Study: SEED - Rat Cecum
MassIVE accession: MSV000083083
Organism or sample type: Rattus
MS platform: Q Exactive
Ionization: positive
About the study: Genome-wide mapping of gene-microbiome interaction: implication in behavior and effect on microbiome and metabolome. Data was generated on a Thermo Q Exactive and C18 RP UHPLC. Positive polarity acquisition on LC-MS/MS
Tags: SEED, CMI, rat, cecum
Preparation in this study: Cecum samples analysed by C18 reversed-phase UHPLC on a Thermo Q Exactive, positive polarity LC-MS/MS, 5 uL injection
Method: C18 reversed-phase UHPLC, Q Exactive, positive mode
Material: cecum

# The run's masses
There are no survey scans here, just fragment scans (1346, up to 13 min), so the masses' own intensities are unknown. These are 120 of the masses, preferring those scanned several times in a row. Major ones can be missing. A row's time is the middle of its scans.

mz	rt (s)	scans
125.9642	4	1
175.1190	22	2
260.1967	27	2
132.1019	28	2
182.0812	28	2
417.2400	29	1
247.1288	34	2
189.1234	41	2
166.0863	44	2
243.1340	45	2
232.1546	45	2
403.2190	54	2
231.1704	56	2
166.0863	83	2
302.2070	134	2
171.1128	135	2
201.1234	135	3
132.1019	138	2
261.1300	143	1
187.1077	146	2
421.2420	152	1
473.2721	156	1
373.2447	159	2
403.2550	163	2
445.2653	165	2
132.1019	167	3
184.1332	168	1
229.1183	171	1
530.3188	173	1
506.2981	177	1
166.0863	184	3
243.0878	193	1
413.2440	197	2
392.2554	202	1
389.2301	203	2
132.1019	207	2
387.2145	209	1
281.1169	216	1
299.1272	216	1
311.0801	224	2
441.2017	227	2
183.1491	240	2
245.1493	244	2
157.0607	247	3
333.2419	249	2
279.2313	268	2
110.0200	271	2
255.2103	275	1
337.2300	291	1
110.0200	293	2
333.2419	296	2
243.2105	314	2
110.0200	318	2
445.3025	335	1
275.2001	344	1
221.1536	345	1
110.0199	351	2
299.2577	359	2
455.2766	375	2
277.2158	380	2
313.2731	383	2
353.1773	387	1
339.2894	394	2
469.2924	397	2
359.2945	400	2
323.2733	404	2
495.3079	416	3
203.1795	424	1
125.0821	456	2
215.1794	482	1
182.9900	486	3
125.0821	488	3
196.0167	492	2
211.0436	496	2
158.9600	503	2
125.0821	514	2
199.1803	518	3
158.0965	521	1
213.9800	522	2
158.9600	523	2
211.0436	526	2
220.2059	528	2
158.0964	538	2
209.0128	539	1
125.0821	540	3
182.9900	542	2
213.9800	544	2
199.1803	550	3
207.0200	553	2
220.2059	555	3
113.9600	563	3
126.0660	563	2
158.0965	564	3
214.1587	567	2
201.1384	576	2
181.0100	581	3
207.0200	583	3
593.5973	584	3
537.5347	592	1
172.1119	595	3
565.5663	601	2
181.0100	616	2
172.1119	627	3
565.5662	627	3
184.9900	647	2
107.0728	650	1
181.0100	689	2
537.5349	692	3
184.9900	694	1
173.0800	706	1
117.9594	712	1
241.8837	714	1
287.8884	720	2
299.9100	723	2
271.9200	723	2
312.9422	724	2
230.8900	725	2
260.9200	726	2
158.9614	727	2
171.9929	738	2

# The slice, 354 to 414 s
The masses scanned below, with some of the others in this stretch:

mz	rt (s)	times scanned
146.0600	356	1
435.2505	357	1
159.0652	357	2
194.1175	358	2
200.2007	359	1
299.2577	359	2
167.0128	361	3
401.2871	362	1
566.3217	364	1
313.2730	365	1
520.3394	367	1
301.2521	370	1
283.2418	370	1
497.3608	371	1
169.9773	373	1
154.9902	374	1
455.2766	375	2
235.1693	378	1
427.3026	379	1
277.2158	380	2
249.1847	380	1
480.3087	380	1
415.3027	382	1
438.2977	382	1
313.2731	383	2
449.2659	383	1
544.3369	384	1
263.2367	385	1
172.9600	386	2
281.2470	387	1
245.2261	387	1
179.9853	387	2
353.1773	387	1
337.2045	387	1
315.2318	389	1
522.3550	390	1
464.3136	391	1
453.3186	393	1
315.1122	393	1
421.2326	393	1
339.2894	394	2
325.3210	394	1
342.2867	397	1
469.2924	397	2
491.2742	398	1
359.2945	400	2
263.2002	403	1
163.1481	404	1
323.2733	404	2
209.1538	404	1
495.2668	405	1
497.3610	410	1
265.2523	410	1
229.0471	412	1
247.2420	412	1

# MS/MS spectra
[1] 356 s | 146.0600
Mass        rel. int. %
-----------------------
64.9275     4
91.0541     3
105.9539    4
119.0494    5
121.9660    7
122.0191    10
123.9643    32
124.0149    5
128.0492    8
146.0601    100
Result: Ion formula C9H8NO+; adduct and structure open.

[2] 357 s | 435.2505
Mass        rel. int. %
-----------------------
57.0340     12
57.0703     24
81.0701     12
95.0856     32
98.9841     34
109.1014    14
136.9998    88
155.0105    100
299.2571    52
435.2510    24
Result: A weak lead: LPG 15:0, C21H43O9P, [M+H-2H2O]+. Confidence 0.63.
Peak formulas, by exact mass:
  57.0340 = C3H5O+
  57.0703 = C4H9+
  81.0701 = C6H9+
  95.0856 = C7H11+
  98.9841 = H4O4P+
  109.1014 = C8H13+
  136.9998 = C3H6O4P+
  155.0105 = C3H8O5P+
  299.2571 = C18H35O3+
  435.2510 = C21H40O7P+ (precursor)

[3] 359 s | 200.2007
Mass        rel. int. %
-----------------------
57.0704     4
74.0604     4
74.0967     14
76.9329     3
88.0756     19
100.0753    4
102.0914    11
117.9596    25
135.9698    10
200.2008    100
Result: Likely formula C12H25NO ([M+H]+, ion C12H26NO+). Confidence 1.00. Class: Fatty Acyls.
Peak formulas, by exact mass:
  57.0704 = C4H9+
  74.0604 = C3H8NO+
  74.0967 = C4H12N+
  88.0756 = C4H10NO+
  100.0753 = C5H10NO+
  102.0914 = C5H12NO+
  200.2008 = C12H26NO+ (precursor)
Candidates for C12H25NO [M+H]+, with the chance of each:
  N,N-diethyloctanamide, CCCCCCCC(=O)N(CC)CC 0.09
  Dodecanamide, CCCCCCCCCCCC(N)=O 0.07
  something else 0.84

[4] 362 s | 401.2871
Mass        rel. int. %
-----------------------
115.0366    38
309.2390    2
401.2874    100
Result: Best ion formula, uncertain: C20H42NaO6+. Confidence 0.68.
Peak formulas, by exact mass:
  115.0366 = C3H8NaO3+
  309.2390 = C17H34NaO3+
  401.2874 = C20H42NaO6+ (precursor)

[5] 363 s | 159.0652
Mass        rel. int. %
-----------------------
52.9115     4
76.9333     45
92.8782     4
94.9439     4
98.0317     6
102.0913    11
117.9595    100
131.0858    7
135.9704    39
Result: Reads as inorganic or metal-containing ion. Confidence 0.80.

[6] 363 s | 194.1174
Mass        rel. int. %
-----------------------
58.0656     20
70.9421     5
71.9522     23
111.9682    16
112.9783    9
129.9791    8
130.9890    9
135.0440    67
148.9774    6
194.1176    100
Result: Likely formula C11H16NO2 ([M]+, ion C11H16NO2+). Confidence 0.81.
Peak formulas, by exact mass:
  58.0656 = C3H8N+
  135.0440 = C8H7O2+
  194.1176 = C11H16NO2+ (precursor)
Candidates for C11H16NO2 [M]+, with the chance of each:
  (4-carboxyphenyl)methyl-trimethylazanium, C[N+](C)(C)Cc1ccc(C(=O)O)cc1 0.48
  (3-carboxyphenyl)methyl-trimethylazanium, C[N+](C)(C)Cc1cccc(C(=O)O)c1 0.03
  something else 0.49

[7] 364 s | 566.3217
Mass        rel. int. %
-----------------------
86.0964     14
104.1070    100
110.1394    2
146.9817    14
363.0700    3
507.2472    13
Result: A weak lead: LPC 20:4, C28H50NO7P, [M+Na]+. Confidence 0.54.
Peak formulas, by exact mass:
  86.0964 = C5H12N+
  104.1070 = C5H14NO+
  146.9817 = C2H5NaO4P+
  507.2472 = C25H41NaO7P+

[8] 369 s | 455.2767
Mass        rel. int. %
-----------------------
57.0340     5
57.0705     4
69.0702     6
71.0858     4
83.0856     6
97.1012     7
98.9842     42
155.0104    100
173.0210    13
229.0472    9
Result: A weak lead: LPG O-15:1, C21H43O8P, [M+H]+. Confidence 0.51.
Peak formulas, by exact mass:
  57.0340 = C3H5O+
  57.0705 = C4H9+
  69.0702 = C5H9+
  83.0856 = C6H11+
  97.1012 = C7H13+
  98.9842 = H4O4P+
  155.0104 = C3H8O5P+
  173.0210 = C3H10O6P+
  229.0472 = C6H14O7P+

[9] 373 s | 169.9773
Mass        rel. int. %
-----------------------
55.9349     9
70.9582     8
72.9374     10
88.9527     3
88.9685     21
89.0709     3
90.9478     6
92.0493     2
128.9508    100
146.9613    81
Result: Reads as inorganic or metal-containing ion. Confidence 0.80.

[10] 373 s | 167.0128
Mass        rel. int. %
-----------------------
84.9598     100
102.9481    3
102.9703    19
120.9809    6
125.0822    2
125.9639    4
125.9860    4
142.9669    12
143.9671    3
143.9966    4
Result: Reads as inorganic or metal-containing ion. Confidence 0.80.

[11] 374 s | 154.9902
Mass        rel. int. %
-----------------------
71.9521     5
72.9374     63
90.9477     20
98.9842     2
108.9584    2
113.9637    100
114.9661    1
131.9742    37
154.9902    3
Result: Reads as inorganic or metal-containing ion. Confidence 0.80.

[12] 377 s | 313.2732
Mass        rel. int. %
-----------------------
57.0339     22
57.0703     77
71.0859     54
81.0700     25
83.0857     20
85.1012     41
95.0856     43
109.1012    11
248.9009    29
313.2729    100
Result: Probably MG 16:0, C19H38O4, as [M+H-H2O]+. Confidence 0.81.
Peak formulas, by exact mass:
  57.0339 = C3H5O+
  57.0703 = C4H9+
  71.0859 = C5H11+
  81.0700 = C6H9+
  83.0857 = C6H11+
  85.1012 = C6H13+
  95.0856 = C7H11+
  109.1012 = C8H13+
  313.2729 = C19H37O3+ (precursor)

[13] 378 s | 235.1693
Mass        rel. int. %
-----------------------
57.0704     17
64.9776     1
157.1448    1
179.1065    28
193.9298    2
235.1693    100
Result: Likely formula C15H22O2 ([M+H]+, ion C15H23O2+). Confidence 0.87.
Peak formulas, by exact mass:
  57.0704 = C4H9+
  179.1065 = C11H15O2+
  235.1693 = C15H23O2+ (precursor)
Candidates for C15H22O2 [M+H]+, with the chance of each:
  3,5-Ditert-butyl-4-hydroxybenzaldehyde, CC(C)(C)c1cc(C=O)cc(C(C)(C)C)c1O 0.32
  3,5-Di-tert-butylsalicylaldehyde, CC(C)(C)c1cc(C=O)c(O)c(C(C)(C)C)c1 0.07
  butan-2-yl 4-tert-butylbenzoate, CCC(C)OC(=O)c1ccc(C(C)(C)C)cc1 0.07
  2-methylpropyl 4-butylbenzoate, CCCCc1ccc(C(=O)OCC(C)C)cc1 0.04
  something else 0.50

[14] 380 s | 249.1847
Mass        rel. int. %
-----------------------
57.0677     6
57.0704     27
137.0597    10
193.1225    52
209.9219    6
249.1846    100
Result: Likely formula C16H24O2 ([M+H]+, ion C16H25O2+). Confidence 0.79.
Peak formulas, by exact mass:
  57.0704 = C4H9+
  137.0597 = C8H9O2+
  193.1225 = C12H17O2+
  249.1846 = C16H25O2+ (precursor)
Candidates for C16H24O2 [M+H]+, with the chance of each:
  3',5'-Bis(tert-butyl)-4'-hydroxyacetophenone, CC(=O)c1cc(C(C)(C)C)c(O)c(C(C)(C)C)c1 0.35
  7-tert-butyl-2,2,8-trimethyl-3,4-dihydrochromen-6-ol, Cc1c2c(cc(O)c1C(C)(C)C)CCC(C)(C)O2 0.06
  4-tert-butyl-3-methoxy-2-(3-methylbut-2-enyl)phenol, COc1c(C(C)(C)C)ccc(O)c1CC=C(C)C 0.04
  something else 0.55

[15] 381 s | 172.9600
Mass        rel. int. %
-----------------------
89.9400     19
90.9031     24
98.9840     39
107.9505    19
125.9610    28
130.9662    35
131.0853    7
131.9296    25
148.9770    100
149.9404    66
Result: Reads as inorganic or metal-containing ion. Confidence 0.80.

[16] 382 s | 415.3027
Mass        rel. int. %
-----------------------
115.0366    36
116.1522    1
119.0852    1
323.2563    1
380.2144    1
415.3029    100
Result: Best ion formula, uncertain: C21H44NaO6+. Confidence 0.90.
Peak formulas, by exact mass:
  115.0366 = C3H8NaO3+
  415.3029 = C21H44NaO6+ (precursor)

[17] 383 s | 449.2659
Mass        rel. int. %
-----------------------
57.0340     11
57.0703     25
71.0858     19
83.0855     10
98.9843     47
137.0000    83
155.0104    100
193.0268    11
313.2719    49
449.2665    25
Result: Best ion formula, uncertain: C22H42O7P+. This ion alone may not settle the call. Confidence 0.61.
Peak formulas, by exact mass:
  57.0340 = C3H5O+
  57.0703 = C4H9+
  71.0858 = C5H11+
  83.0855 = C6H11+
  98.9843 = H4O4P+
  137.0000 = C3H6O4P+
  155.0104 = C3H8O5P+
  193.0268 = C6H10O5P+
  449.2665 = C22H42O7P+ (precursor)

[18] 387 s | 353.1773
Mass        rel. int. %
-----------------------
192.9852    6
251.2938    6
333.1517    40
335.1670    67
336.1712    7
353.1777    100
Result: Best ion formula, uncertain: C20H22FN4O+. Confidence 0.73.
Peak formulas, by exact mass:
  335.1670 = C20H20FN4+
  353.1777 = C20H22FN4O+ (precursor)

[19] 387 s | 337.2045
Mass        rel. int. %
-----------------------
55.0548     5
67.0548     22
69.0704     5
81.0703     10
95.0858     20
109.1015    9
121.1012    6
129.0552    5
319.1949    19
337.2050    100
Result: Neutral losses: H2O to 319.1949. Small ions: 129.0552 C6H9O3+, 121.1012 C9H13+, 109.1015 C8H13+, 95.0858 C7H11+, 81.0703 C6H9+, 69.0704 C5H9+, 67.0548 C5H7+, 55.0548 C4H7+. Ranked ion formulas (unconfirmed): C16H33O5S+ 0.13.

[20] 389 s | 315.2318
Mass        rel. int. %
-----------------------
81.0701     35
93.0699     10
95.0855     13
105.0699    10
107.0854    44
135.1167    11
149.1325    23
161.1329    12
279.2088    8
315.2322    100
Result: Likely formula C21H30O2 ([M+H]+, ion C21H31O2+). Confidence 0.82. Class: Steroids and steroid derivatives.
Peak formulas, by exact mass:
  81.0701 = C6H9+
  93.0699 = C7H9+
  95.0855 = C7H11+
  105.0699 = C8H9+
  107.0854 = C8H11+
  135.1167 = C10H15+
  149.1325 = C11H17+
  161.1329 = C12H17+
  315.2322 = C21H31O2+ (precursor)
Candidates for C21H30O2 [M+H]+, with the chance of each:
  CC12CCC=CC1=CCC1C2CCC2(C)C(C(=O)CO)CCC12 0.25
  CC12CCC3C4CCCC=C4CCC3C1CCC21CCC(=O)O1 0.05
  CC12CC=CC=C1CCC1C2CCC2(C)C(CC(=O)O)CCC12 0.03
  CC(=O)C1=CC=C2C3CCC4CC(O)CCC4(C)C3CCC12C (in silico) 0.03
  something else 0.64

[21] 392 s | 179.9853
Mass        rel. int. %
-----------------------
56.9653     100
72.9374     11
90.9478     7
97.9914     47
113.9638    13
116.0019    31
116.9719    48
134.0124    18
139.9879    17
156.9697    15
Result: Reads as inorganic or metal-containing ion. Confidence 0.80.

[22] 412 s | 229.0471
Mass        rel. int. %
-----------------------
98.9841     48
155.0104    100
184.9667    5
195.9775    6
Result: Likely formula C6H13O7P ([M+H]+, ion C6H14O7P+). Confidence 0.74.
Peak formulas, by exact mass:
  98.9841 = H4O4P+
  155.0104 = C3H8O5P+
Candidates for C6H13O7P [M+H]+, with the chance of each:
  O=P1(OC(CO)CO)OCC(O)CO1 0.12
  O=P1(OCC(O)CO)OCC(O)CO1 0.03
  something else 0.85

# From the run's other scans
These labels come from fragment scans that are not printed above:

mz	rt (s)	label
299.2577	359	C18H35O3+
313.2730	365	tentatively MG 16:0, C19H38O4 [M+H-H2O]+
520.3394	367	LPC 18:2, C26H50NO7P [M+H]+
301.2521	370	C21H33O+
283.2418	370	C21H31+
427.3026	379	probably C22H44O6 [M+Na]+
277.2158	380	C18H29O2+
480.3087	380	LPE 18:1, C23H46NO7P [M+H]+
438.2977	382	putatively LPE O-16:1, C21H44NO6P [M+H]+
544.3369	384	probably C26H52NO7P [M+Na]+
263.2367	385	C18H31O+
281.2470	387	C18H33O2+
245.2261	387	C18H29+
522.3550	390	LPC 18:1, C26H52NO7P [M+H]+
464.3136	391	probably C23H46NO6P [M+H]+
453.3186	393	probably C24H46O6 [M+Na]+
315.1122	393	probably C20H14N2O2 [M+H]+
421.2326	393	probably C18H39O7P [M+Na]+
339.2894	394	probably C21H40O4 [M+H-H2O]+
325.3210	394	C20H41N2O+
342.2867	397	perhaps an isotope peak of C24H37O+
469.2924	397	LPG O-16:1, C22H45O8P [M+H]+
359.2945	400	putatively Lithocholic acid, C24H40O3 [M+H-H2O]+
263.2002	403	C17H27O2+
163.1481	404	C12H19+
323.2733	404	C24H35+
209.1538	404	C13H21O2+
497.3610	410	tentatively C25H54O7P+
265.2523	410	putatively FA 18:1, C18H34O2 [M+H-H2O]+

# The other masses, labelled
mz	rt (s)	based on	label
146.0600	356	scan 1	probably C9H8NO+
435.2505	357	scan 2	tentatively LPG 15:0, C21H43O9P [M+H-2H2O]+
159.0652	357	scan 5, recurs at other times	probably an inorganic or metal-containing ion (perhaps background, or a peak's tail)
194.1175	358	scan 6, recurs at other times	probably C11H16NO2 [M]+ (perhaps background, or a peak's tail)
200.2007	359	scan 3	probably C12H25NO [M+H]+
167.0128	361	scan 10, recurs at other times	probably an inorganic or metal-containing ion (perhaps background, or a peak's tail)
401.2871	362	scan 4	tentatively C20H42NaO6+
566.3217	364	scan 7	tentatively LPC 20:4, C28H50NO7P [M+Na]+
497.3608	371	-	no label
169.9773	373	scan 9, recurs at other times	probably an inorganic or metal-containing ion (perhaps background, or a peak's tail)
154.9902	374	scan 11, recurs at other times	probably an inorganic or metal-containing ion (perhaps background, or a peak's tail)
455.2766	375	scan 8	tentatively LPG O-15:1, C21H43O8P [M+H]+
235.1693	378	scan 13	probably C15H22O2 [M+H]+
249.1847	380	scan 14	probably C16H24O2 [M+H]+
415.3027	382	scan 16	tentatively C21H44NaO6+
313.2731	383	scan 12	likely MG 16:0, C19H38O4 [M+H-H2O]+
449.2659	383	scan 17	tentatively C22H42O7P+
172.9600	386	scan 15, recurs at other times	probably an inorganic or metal-containing ion (perhaps background, or a peak's tail)
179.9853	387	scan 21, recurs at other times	probably an inorganic or metal-containing ion (perhaps background, or a peak's tail)
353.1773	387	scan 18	tentatively C20H22FN4O+
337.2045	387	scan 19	no label
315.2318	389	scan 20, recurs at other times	probably C21H30O2 [M+H]+ (perhaps background, or a peak's tail)
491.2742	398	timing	probably [M+Na]+ of the molecule that gives 469.2924 (LPG O-16:1)
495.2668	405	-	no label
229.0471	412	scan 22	probably C6H13O7P [M+H]+
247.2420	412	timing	probably [M+H-2H2O]+ of the molecule that gives 265.2523 (putatively FA 18:1)

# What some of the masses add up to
- At 397 s, 2 masses probably come from one molecule, LPG O-16:1 (C22H45O8P): 469.2924 [M+H]+ and 491.2742 [M+Na]+.
- At 410 s, 2 masses probably come from one molecule, putatively FA 18:1 (C18H34O2): 265.2523 [M+H-H2O]+ and 247.2420 [M+H-2H2O]+.